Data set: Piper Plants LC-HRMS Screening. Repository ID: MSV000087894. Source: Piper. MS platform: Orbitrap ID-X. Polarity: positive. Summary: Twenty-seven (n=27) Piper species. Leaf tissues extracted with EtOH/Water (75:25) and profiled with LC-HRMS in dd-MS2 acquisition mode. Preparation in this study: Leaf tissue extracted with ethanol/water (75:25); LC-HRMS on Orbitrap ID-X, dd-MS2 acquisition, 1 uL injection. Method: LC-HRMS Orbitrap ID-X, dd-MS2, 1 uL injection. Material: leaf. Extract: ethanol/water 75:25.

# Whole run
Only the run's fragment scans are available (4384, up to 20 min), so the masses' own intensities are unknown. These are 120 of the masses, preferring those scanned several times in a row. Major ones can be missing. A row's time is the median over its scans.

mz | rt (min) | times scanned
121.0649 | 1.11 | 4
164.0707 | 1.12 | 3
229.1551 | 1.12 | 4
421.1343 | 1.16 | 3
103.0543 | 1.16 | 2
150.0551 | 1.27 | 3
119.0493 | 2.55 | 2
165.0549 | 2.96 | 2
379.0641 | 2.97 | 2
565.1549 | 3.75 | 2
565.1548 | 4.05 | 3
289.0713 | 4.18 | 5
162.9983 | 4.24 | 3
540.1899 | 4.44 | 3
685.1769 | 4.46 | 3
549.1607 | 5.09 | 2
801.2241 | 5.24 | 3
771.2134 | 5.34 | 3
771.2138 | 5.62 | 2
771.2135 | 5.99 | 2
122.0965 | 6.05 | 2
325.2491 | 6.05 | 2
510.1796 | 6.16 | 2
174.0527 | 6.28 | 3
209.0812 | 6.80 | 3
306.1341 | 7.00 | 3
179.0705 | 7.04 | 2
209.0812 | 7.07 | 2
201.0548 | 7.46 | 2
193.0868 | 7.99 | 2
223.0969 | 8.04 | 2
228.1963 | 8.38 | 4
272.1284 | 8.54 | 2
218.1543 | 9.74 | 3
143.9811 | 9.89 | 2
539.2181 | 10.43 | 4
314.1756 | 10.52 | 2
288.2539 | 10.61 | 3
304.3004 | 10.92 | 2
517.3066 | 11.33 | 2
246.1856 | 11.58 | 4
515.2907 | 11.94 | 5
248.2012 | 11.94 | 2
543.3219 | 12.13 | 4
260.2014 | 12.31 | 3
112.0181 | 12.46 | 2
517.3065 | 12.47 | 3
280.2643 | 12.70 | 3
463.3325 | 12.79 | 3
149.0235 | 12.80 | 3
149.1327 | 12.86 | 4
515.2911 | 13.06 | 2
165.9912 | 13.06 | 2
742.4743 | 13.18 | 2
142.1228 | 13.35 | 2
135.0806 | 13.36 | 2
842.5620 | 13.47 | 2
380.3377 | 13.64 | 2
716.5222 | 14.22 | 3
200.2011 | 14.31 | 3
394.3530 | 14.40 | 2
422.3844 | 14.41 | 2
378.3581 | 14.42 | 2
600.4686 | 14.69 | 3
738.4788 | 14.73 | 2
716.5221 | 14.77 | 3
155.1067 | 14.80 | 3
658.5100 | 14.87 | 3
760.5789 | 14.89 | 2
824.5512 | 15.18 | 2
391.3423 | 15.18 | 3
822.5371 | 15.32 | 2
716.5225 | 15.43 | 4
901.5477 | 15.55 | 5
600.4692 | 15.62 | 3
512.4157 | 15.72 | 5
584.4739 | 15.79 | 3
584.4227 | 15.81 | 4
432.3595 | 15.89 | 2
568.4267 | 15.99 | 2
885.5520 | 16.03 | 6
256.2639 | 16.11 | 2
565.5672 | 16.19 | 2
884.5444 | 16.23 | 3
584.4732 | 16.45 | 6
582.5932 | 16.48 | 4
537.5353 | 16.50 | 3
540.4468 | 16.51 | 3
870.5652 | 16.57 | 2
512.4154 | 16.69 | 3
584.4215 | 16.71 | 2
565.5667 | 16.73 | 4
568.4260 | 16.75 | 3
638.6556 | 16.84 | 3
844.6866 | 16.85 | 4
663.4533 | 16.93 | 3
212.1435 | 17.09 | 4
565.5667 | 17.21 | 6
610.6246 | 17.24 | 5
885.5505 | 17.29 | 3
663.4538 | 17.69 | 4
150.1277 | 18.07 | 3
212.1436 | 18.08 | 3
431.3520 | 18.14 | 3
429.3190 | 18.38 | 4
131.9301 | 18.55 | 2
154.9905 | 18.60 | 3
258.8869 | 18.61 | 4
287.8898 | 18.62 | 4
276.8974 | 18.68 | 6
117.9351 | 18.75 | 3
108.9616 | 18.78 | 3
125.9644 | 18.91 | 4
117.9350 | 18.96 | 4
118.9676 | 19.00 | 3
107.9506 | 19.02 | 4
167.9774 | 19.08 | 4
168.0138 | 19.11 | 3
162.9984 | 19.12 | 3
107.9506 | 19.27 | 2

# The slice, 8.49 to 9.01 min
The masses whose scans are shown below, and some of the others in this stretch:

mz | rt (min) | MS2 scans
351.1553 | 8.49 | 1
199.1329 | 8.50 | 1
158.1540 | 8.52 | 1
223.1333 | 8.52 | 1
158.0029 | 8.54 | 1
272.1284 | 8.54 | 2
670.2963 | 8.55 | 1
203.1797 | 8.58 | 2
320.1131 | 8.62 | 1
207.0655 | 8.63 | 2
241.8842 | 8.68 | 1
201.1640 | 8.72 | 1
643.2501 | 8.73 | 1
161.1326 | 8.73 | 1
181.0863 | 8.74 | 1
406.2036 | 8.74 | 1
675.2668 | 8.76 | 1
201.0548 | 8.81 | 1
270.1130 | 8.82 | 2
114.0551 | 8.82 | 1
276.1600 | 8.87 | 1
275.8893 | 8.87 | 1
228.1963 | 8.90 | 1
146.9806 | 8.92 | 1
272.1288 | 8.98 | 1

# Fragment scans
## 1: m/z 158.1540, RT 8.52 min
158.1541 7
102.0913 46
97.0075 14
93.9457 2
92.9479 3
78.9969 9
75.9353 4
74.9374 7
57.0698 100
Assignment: C9H20NO+; most likely C9H19NO as [M+H]+. No structure assigned. (p = 0.91)

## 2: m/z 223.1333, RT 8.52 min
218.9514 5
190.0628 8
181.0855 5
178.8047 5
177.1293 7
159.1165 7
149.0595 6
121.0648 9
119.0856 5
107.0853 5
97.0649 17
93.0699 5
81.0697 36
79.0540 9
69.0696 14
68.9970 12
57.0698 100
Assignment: Fragments: 97.0649 C6H9O+, 81.0697 C6H9+, 57.0698 C4H9+. Ion formula C13H19O3+; adduct and structure open. (p = 1.00)

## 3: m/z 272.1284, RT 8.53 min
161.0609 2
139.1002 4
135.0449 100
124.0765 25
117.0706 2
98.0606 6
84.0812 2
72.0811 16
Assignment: [M+H]+ of C16H17NO3; best candidate, uncertain: Piperyline, O=C(C=CC=Cc1ccc2c(c1)OCO2)N1CCCC1. (p = 0.62). Likely class: Benzodioxoles. A better scan would help confirm this.
Ranked candidates for C16H17NO3 [M+H]+: Piperyline, O=C(C=CC=Cc1ccc2c(c1)OCO2)N1CCCC1 (0.62) | not listed (0.38)

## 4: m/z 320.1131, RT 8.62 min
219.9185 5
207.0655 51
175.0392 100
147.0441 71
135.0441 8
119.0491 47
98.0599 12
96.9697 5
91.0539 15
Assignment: C16H18NO6+; most likely C16H17NO6 as [M+H]+. No structure assigned. (p = 0.99).
Ranked candidates for C16H17NO6 [M+H]+: COc1cc(C=CC(=O)N2CC(O)C=CC2=O)cc(OC)c1O (in silico) (0.07) | COc1cc(C=CC(=O)NC2=C(O)CCC2=O)cc(OC)c1O (in silico) (0.04) | not listed (0.89)

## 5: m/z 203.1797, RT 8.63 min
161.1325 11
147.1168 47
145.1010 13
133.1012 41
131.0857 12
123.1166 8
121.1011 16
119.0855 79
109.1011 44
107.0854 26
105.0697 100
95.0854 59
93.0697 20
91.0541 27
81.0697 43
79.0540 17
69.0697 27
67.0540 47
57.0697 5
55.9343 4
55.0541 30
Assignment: Fragments: 147.1168 C11H15+, 119.0855 C9H11+, 105.0697 C8H9+, 95.0854 C7H11+. Ion formula C15H23+; adduct and structure open. (p = 1.00)

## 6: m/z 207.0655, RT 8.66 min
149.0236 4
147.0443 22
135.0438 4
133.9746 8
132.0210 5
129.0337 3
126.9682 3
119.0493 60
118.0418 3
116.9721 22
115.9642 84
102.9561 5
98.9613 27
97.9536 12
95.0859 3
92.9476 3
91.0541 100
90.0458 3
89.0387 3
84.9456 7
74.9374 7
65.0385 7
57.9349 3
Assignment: Ion formula C11H11O4+; adduct and structure open. (p = 1.00)

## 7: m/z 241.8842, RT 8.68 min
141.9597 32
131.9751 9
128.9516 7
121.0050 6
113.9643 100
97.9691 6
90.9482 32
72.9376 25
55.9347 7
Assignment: Likely inorganic or metal-containing ion. (p = 0.80)

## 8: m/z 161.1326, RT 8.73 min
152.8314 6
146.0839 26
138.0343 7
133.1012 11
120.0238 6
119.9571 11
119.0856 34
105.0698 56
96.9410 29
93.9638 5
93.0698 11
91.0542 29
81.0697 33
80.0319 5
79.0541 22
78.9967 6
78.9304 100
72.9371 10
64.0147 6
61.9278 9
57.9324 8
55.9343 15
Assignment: Losses from the precursor: C2H4 to 133.1012, C3H6 to 119.0856, C4H8 to 105.0698, C5H8 to 93.0698. Fragment formulas: 119.0856 C9H11+, 105.0698 C8H9+. Best ion formula, uncertain: C12H17+. (p = 0.82).
Ranked candidates for C12H18O [M+H-H2O]+: 1-ethenyl-2-methyl-5-prop-1-en-2-ylcyclohex-2-en-1-ol, C=CC1(O)CC(C(=C)C)CC=C1C (0.09) | CC1(C)C2CC=C(C3(O)CC3)C1C2 (0.09) | 3-(6,6-dimethyl-2-bicyclo[3.1.1]hept-2-enyl)prop-2-en-1-ol, CC1(C)C2CC=C(C=CCO)C1C2 (0.03) | not listed (0.79)

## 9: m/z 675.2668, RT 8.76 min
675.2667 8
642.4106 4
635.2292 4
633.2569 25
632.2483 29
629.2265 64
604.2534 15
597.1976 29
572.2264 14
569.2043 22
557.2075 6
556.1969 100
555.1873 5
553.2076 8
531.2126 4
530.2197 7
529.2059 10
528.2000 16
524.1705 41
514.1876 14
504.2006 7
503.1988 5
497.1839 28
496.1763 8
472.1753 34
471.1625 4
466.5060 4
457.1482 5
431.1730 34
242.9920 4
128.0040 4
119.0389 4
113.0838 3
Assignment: Losses from the precursor: C2H2O to 633.2569. Tentative formulas, best first: C35H39N4O10+ 0.10.

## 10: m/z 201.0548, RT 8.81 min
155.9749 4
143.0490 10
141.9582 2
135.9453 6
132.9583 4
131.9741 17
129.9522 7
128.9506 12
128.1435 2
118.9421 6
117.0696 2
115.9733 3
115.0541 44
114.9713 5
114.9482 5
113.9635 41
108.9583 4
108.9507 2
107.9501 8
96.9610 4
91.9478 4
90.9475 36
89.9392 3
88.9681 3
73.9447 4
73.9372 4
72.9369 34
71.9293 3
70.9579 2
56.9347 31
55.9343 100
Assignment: Likely inorganic or metal-containing ion. (p = 0.80)

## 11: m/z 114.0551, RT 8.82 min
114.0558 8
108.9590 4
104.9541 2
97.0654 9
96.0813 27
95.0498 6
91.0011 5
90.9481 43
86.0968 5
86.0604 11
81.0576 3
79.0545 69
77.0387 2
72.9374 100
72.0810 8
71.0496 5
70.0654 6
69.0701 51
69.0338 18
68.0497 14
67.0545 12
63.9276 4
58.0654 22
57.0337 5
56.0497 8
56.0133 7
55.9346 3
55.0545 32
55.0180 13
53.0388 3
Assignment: Losses from the precursor: CO to 86.0604, CH3NO to 69.0338, CH2O2 to 68.0497. Best ion formula, uncertain: C5H8NO2+. Much of the strong signal is not assigned to this ion.

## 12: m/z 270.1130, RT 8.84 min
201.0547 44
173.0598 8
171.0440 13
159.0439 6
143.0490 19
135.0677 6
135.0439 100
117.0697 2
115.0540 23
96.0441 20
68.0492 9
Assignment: Level 3: related to the [M+H]+ ion of Piperine, O=C(C=CC=Cc1ccc2c(c1)OCO2)N1CCCCC1, with -CH4 (-16.0313 Da). Ion C16H16NO3+, neutral C16H15NO3.

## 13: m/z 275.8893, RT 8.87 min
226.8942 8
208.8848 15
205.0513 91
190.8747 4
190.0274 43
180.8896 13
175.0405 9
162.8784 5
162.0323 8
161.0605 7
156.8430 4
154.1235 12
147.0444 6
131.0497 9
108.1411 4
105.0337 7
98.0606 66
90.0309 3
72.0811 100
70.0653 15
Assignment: Fragments with one fitting formula: 72.0811 C4H10N+, 70.0653 C4H8N+. Commonly read as 70.0653 (proline immonium), though other structures fit.

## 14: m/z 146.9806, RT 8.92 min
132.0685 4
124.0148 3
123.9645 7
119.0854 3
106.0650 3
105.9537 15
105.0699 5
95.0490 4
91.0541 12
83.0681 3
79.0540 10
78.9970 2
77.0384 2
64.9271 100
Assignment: Unknown.

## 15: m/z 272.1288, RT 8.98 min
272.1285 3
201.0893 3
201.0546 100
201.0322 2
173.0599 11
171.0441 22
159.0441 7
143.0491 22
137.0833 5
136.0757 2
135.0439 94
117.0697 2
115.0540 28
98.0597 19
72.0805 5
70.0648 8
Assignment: Fragments: 201.0546 C12H9O3+, 143.0491 C10H7O+, 135.0439 C8H7O2+, 115.0540 C9H7+. [M+H]+, C16H17NO3, O=C(C=CC=Cc1ccc2c(c1)OCO2)N1CCCC1, Piperyline [level 2]

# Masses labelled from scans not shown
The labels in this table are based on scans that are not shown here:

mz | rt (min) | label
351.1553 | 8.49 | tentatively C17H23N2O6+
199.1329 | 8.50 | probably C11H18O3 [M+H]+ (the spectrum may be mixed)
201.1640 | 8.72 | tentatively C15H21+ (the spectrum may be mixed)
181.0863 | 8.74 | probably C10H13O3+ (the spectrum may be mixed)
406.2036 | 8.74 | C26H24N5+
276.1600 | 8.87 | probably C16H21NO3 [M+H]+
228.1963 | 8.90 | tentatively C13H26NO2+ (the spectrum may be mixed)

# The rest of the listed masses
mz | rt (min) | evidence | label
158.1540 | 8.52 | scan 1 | probably C9H19NO [M+H]+
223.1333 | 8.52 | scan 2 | C13H19O3+
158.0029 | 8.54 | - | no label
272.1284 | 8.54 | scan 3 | tentatively Piperyline, C16H17NO3 [M+H]+
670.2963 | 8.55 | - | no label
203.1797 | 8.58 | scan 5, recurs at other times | C15H23+ (perhaps background, or a peak's tail)
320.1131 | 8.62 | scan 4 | probably C16H17NO6 [M+H]+
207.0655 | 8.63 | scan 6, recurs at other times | C11H11O4+ (perhaps background, or a peak's tail)
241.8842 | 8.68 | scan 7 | probably an inorganic or metal-containing ion
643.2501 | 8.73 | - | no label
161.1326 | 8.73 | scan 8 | tentatively C12H17+
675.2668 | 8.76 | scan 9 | no label
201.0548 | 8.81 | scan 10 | probably an inorganic or metal-containing ion
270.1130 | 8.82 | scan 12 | probably C16H15NO3 [M+H]+
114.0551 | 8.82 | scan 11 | tentatively C5H8NO2+ (the spectrum may be mixed)
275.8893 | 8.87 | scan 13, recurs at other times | no label (perhaps background, or a peak's tail)
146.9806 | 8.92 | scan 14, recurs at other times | no label (perhaps background, or a peak's tail)
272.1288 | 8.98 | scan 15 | putatively Piperyline, C16H17NO3 [M+H]+